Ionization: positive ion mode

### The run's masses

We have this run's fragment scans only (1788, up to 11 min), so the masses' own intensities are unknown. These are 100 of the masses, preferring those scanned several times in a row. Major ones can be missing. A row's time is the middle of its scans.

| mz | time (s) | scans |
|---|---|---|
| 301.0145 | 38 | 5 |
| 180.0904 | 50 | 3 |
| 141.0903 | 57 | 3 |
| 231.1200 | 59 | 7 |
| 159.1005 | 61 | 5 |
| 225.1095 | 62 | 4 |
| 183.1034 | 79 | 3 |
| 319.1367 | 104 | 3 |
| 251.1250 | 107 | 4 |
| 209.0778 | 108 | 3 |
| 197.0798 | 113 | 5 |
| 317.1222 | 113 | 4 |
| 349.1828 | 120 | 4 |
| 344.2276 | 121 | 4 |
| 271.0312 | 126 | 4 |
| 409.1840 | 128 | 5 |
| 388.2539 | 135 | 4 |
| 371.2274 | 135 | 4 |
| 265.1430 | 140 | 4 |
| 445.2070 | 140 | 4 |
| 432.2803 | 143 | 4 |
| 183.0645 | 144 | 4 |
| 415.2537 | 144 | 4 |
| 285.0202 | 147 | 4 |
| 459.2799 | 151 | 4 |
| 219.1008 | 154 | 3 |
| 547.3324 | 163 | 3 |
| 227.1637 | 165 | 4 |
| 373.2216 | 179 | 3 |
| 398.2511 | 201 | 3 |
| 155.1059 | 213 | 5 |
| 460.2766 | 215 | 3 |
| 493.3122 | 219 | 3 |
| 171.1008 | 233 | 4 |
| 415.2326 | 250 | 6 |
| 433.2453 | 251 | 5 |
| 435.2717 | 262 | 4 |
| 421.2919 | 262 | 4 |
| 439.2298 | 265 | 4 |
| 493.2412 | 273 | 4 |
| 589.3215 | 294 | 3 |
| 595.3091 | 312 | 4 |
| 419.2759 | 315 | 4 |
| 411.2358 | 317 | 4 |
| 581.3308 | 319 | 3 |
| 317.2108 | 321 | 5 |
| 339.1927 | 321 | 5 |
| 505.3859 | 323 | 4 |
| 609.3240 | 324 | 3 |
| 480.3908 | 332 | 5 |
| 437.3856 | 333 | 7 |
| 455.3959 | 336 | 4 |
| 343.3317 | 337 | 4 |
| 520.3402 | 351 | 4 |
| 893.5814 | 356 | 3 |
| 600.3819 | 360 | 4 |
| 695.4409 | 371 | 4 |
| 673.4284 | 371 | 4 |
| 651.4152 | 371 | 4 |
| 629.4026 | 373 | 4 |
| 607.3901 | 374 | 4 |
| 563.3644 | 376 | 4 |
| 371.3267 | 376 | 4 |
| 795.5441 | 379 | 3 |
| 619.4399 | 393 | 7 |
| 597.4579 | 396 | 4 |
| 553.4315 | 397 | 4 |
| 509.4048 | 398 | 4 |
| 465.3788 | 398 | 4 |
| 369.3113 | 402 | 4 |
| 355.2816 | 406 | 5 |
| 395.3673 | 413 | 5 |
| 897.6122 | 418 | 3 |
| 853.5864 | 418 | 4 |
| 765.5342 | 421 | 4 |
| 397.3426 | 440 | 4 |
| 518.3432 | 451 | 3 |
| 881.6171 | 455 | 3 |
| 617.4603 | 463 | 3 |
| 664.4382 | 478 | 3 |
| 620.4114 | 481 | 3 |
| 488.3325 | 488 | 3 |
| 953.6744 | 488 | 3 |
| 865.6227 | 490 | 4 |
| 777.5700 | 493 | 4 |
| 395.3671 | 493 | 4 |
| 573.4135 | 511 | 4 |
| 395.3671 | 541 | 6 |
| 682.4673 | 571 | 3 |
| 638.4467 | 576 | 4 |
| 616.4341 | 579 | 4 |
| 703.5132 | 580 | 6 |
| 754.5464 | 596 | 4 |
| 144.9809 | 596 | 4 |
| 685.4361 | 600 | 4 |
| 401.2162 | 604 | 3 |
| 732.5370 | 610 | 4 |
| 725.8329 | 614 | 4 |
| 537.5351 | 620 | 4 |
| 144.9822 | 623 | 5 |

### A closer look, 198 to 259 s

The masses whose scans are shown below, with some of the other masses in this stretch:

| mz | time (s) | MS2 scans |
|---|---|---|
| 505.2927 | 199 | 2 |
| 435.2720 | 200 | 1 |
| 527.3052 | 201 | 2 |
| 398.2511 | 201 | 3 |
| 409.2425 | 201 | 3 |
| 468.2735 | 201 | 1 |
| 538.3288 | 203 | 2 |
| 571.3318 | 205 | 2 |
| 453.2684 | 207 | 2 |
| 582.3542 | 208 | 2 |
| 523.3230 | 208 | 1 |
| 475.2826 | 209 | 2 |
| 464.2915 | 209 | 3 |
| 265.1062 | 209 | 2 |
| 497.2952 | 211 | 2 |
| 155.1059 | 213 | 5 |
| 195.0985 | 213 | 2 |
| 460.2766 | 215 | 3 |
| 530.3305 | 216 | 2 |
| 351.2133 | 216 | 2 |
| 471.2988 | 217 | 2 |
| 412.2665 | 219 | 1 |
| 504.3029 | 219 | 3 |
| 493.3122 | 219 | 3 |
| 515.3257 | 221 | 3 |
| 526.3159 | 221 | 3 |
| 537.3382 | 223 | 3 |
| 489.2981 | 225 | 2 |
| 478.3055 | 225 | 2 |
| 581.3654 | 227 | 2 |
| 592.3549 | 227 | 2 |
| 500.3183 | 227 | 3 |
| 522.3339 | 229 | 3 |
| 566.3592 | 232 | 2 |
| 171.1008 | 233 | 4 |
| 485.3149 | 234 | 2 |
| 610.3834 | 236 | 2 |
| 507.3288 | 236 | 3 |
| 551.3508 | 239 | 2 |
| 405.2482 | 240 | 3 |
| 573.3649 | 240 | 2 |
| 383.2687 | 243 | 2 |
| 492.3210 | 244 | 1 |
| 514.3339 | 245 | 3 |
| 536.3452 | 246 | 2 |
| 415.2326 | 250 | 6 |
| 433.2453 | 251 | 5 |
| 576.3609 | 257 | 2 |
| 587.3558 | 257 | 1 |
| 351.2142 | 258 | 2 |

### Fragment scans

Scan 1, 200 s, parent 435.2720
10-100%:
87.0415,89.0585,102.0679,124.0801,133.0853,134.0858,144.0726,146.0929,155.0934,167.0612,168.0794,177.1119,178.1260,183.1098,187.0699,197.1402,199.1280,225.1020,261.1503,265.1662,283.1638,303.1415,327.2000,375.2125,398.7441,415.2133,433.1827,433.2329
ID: By mass alone: 133.0853 C6H13O3+. Possible markers: 133.0853 (polyethylene glycol unit). Formula: undetermined. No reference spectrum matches.

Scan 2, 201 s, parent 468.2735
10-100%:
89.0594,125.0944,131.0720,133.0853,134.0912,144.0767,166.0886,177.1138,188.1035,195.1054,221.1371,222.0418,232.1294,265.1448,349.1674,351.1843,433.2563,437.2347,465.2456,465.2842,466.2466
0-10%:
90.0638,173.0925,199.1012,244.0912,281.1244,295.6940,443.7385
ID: By mass alone: 133.0853 C6H13O3+, 89.0594 C4H9O2+. Possible markers: 133.0853 (polyethylene glycol unit), 89.0594 (polyethylene glycol unit). Formula: undetermined. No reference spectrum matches.

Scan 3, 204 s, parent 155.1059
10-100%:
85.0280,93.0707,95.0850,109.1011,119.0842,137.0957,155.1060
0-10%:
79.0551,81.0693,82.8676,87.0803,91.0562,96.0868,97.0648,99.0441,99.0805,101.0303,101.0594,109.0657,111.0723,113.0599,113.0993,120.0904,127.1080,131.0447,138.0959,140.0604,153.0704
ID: Ion C9H15O2+, likely [M+H]+ of C9H14O2; structure open. Confidence 0.90.
Ranked candidates for C9H14O2 [M+H]+:
  5-pent-1-enyloxolan-2-one, CCCC=CC1CCC(=O)O1 (0.14)
  5-(3-methylbut-1-enyl)oxolan-2-one, CC(C)C=CC1CCC(=O)O1 (0.04)
  something else (0.82)
Peaks:
  85.0280 C4H5O2+ loss of C5H10
  95.0850 C7H11+ loss of C2H4O2
  97.0648 C6H9O+ loss of C3H6O
  99.0441 C5H7O2+ loss of C4H8
  99.0805 C6H11O+ loss of C3H4O
  101.0594 C5H9O2+ loss of C4H6
  109.1011 C8H13+ loss of CH2O2
  113.0599 C6H9O2+ loss of C3H6
  119.0842 C9H11+ loss of 2 H2O
  137.0957 C9H13O+ loss of H2O
  155.1060 C9H15O2+ (precursor)

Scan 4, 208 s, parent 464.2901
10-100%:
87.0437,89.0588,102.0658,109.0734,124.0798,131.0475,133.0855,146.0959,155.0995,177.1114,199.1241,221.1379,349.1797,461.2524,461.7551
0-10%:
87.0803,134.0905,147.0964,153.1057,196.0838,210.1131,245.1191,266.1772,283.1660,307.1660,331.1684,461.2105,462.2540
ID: By mass alone: 146.0959 C10H12N+, 133.0855 C6H13O3+, 102.0658 C3H8N3O+, 89.0588 C4H9O2+, 87.0803 C5H11O+, 87.0437 C4H7O2+. Possible markers: 133.0855 (polyethylene glycol unit), 89.0588 (polyethylene glycol unit). Formula: undetermined. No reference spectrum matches.

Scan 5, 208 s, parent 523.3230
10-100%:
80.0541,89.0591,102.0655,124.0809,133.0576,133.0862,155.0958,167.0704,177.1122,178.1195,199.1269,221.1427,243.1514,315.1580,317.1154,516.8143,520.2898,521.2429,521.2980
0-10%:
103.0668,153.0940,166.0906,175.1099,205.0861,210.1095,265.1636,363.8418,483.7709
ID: By mass alone: 102.0655 C3H8N3O+, 89.0591 C4H9O2+. Possible markers: 89.0591 (polyethylene glycol unit). Formula: undetermined. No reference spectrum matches.

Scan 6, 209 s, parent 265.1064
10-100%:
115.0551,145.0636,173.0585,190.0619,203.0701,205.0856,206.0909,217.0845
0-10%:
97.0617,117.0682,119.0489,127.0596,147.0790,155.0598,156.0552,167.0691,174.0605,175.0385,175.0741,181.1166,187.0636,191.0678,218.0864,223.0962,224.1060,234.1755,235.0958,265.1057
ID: Composition C14H17O5+; not identified further. Confidence 1.00.
Peaks:
  145.0636 C10H9O+
  173.0585 C11H9O2+ loss of C3H8O3
  175.0385 C10H7O3+ loss of C4H10O2
  190.0619 C11H10O3+•
  203.0701 C12H11O3+ loss of C2H6O2
  205.0856 C12H13O3+ loss of C2H4O2
  217.0845 C13H13O3+ loss of CH4O2
  223.0962 C12H15O4+ loss of C2H2O
  235.0958 C13H15O4+ loss of CH2O
  265.1057 C14H17O5+ (precursor)

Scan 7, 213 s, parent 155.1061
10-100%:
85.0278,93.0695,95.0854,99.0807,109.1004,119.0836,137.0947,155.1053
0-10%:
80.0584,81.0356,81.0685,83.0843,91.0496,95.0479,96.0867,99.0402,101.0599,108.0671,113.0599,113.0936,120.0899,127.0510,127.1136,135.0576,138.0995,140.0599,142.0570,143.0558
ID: Ion C9H15O2+, likely [M+H]+ of C9H14O2; structure open. Confidence 0.90.
Ranked candidates for C9H14O2 [M+H]+:
  5-pent-1-enyloxolan-2-one, CCCC=CC1CCC(=O)O1 (0.14)
  5-(3-methylbut-1-enyl)oxolan-2-one, CC(C)C=CC1CCC(=O)O1 (0.04)
  something else (0.82)
Peaks:
  83.0843 C6H11+ loss of C3H4O2
  85.0278 C4H5O2+ loss of C5H10
  93.0695 C7H9+ loss of C2H6O2
  95.0479 C6H7O+ loss of C3H8O
  95.0854 C7H11+ loss of C2H4O2
  99.0807 C6H11O+ loss of C3H4O
  101.0599 C5H9O2+ loss of C4H6
  109.1004 C8H13+ loss of CH2O2
  113.0599 C6H9O2+ loss of C3H6
  137.0947 C9H13O+ loss of H2O
  155.1053 C9H15O2+ (precursor)

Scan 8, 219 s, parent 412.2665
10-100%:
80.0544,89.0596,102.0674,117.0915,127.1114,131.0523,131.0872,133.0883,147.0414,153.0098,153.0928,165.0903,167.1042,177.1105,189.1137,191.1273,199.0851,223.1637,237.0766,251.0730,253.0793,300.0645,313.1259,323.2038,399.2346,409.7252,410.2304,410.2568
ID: By mass alone: 127.1114 C8H15O+, 89.0596 C4H9O2+. Possible markers: 89.0596 (polyethylene glycol unit). Formula: undetermined. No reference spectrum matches.

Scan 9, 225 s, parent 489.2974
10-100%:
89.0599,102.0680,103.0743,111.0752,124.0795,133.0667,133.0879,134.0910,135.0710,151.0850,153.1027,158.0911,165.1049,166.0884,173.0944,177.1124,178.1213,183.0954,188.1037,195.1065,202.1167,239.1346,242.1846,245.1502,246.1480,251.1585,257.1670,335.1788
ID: By mass alone: 158.0911 C6H12N3O2+, 89.0599 C4H9O2+. Possible markers: 89.0599 (polyethylene glycol unit). Formula: undetermined. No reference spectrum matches.

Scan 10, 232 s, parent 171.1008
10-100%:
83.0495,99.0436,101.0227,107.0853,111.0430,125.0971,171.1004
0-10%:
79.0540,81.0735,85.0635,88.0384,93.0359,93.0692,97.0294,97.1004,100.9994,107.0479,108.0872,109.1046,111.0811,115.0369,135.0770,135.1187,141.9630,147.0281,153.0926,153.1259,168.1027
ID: Ion C9H15O3+, likely [M+H]+ of C9H14O3; structure open. Confidence 0.93.
Peaks:
  79.0540 C6H7+ loss of C3H8O3
  83.0495 C5H7O+ loss of C4H8O2
  85.0635 C5H9O+ loss of C4H6O2
  93.0692 C7H9+ loss of C2H6O3
  97.1004 C7H13+ loss of C2H2O3
  99.0436 C5H7O2+ loss of C4H8O
  101.0227 C4H5O3+ loss of C5H10
  107.0479 C7H7O+
  107.0853 C8H11+ loss of CH2O2 + H2O
  111.0430 C6H7O2+ loss of C3H8O
  171.1004 C9H15O3+ (precursor)

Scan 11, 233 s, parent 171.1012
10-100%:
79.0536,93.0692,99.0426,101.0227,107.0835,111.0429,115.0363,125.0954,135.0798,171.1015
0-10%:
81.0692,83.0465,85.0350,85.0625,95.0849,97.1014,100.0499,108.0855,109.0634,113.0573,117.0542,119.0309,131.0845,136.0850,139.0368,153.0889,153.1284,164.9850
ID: Ion C9H15O3+, likely [M+H]+ of C9H14O3; structure open. Confidence 0.94.
Peaks:
  79.0536 C6H7+ loss of C3H8O3
  81.0692 C6H9+ loss of C3H6O3
  93.0692 C7H9+ loss of C2H6O3
  95.0849 C7H11+ loss of C2H4O3
  97.1014 C7H13+ loss of C2H2O3
  101.0227 C4H5O3+ loss of C5H10
  109.0634 C7H9O+ loss of C2H6O2
  111.0429 C6H7O2+ loss of C3H8O
  117.0542 C5H9O3+ loss of C4H6
  125.0954 C8H13O+ loss of CH2O2
  135.0798 C9H11O+ loss of 2 H2O
  171.1015 C9H15O3+ (precursor)

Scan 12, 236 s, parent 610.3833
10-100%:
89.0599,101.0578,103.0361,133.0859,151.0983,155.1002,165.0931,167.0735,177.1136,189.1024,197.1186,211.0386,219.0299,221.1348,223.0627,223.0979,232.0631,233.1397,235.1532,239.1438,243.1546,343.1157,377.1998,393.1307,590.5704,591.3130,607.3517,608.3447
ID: By mass alone: 133.0859 C6H13O3+, 89.0599 C4H9O2+. Possible markers: 133.0859 (polyethylene glycol unit), 89.0599 (polyethylene glycol unit). Formula: undetermined. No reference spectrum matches.

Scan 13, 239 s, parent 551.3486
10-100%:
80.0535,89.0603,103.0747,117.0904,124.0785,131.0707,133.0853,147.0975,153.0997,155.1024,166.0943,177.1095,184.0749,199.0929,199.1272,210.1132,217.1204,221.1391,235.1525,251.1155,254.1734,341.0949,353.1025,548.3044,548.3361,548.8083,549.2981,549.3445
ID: By mass alone: 133.0853 C6H13O3+, 117.0904 C6H13O2+, 103.0747 C5H11O2+. Possible markers: 133.0853 (polyethylene glycol unit). Formula: undetermined. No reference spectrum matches.

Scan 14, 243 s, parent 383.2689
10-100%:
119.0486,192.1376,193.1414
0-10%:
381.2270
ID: Composition C24H35N2O2+; not identified further. Confidence 1.00.
Peaks:
  119.0486 C8H7O+
  192.1376 C12H18NO+

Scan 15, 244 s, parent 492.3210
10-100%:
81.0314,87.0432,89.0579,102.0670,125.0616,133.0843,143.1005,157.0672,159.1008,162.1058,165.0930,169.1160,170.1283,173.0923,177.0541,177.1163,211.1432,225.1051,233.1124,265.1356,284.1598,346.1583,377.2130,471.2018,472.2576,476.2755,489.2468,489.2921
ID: By mass alone: 159.1008 C8H15O3+, 87.0432 C4H7O2+. Formula: undetermined. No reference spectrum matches.

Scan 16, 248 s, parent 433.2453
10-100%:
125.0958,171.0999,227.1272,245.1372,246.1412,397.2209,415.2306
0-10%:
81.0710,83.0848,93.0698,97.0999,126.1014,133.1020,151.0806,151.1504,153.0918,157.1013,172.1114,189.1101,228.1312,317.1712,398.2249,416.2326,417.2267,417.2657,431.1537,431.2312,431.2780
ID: Best ion formula, uncertain: C21H37O9+.
Peaks:
  83.0848 C6H11+
  97.0999 C7H13+
  125.0958 C8H13O+
  171.0999 C9H15O3+
  227.1272 C12H19O4+
  245.1372 C12H21O5+
  397.2209 C21H33O7+ loss of 2 H2O
  415.2306 C21H35O8+ loss of H2O

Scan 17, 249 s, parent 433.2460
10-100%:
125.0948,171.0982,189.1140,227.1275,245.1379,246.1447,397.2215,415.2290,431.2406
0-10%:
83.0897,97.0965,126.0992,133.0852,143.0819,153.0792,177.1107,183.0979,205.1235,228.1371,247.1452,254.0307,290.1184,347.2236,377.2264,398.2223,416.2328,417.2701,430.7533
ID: Best ion formula, uncertain: C21H37O9+.
Peaks:
  125.0948 C8H13O+
  133.0852 C6H13O3+
  227.1275 C12H19O4+
  245.1379 C12H21O5+
  397.2215 C21H33O7+ loss of 2 H2O
  415.2290 C21H35O8+ loss of H2O

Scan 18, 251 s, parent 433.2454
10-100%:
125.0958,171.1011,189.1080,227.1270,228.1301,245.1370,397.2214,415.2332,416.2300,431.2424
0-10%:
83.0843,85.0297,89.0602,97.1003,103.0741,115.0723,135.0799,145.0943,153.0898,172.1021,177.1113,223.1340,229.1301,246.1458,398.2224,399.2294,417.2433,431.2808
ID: Best ion formula, uncertain: C21H37O9+.
Peaks:
  83.0843 C6H11+
  97.1003 C7H13+
  125.0958 C8H13O+
  153.0898 C9H13O2+
  171.1011 C9H15O3+
  227.1270 C12H19O4+
  245.1370 C12H21O5+
  397.2214 C21H33O7+ loss of 2 H2O

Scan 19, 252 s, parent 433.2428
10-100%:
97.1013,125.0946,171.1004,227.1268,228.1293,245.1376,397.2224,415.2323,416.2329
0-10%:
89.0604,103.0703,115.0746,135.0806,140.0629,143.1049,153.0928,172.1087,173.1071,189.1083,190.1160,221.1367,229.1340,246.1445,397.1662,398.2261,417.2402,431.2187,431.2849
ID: Best ion formula, uncertain: C21H37O9+.
Peaks:
  97.1013 C7H13+
  125.0946 C8H13O+
  171.1004 C9H15O3+
  227.1268 C12H19O4+
  245.1376 C12H21O5+
  415.2323 C21H35O8+ loss of H2O

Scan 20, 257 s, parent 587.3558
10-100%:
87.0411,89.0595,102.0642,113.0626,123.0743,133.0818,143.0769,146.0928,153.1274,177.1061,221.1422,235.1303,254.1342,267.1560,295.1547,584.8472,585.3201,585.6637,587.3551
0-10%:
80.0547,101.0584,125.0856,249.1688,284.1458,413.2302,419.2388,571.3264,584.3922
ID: By mass alone: 153.1274 C10H17O+, 89.0595 C4H9O2+. Possible markers: 89.0595 (polyethylene glycol unit). Formula: undetermined. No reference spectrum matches.

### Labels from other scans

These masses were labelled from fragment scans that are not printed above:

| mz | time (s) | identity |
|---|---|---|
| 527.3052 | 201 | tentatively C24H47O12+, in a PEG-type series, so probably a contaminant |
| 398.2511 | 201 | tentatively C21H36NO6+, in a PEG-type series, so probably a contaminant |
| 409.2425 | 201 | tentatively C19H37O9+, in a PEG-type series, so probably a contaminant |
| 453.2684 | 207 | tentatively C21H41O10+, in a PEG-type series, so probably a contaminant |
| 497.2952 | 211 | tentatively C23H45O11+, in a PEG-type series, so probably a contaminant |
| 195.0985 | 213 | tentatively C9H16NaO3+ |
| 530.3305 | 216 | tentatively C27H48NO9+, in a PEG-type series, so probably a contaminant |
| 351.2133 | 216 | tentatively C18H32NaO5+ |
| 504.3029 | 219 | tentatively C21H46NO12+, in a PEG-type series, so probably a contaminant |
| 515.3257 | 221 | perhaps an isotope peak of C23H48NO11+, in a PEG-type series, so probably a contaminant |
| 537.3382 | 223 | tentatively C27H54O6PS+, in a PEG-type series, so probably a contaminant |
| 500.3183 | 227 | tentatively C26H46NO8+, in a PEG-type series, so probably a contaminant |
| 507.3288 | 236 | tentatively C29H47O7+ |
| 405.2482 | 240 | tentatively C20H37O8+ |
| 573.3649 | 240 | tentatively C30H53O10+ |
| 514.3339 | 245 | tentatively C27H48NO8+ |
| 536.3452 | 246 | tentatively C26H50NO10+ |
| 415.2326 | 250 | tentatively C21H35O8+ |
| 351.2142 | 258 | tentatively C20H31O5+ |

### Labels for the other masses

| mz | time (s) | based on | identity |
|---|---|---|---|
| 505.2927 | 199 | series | likely a PEG-type polymer or detergent, one of a series with steps of C2H4O |
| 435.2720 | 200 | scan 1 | no label |
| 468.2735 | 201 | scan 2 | no label |
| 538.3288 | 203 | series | likely a PEG-type polymer or detergent, one of a series with steps of C2H4O |
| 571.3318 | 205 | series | likely a PEG-type polymer or detergent, one of a series with steps of C2H4O |
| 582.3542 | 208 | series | likely a PEG-type polymer or detergent, one of a series with steps of C2H4O |
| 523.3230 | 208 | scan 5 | no label |
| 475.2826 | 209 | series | likely a PEG-type polymer or detergent, one of a series with steps of C2H4O |
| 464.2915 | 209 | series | likely a PEG-type polymer or detergent, one of a series with steps of C2H4O |
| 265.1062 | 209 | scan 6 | C14H17O5+ |
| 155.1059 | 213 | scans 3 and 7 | probably C9H14O2 [M+H]+ |
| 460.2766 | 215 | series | likely a PEG-type polymer or detergent, one of a series with steps of C2H4O |
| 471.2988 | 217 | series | likely a PEG-type polymer or detergent, one of a series with steps of C2H4O |
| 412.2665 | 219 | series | likely a PEG-type polymer or detergent, one of a series with steps of C2H4O |
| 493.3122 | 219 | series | likely a PEG-type polymer or detergent, one of a series with steps of C2H4O |
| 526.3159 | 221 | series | likely a PEG-type polymer or detergent, one of a series with steps of C2H4O |
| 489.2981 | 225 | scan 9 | no label |
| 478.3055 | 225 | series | likely a PEG-type polymer or detergent, one of a series with steps of C2H4O |
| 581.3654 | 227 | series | likely a PEG-type polymer or detergent, one of a series with steps of C2H4O |
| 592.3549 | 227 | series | likely a PEG-type polymer or detergent, one of a series with steps of C2H4O |
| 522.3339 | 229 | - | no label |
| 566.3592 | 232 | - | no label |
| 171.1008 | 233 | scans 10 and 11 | probably C9H14O3 [M+H]+ |
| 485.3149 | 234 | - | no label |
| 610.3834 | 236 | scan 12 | no label |
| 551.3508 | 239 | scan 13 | no label |
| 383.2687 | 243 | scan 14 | C24H35N2O2+ |
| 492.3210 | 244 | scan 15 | no label |
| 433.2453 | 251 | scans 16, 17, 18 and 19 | tentatively C21H37O9+ |
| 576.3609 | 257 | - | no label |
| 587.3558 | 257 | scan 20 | no label |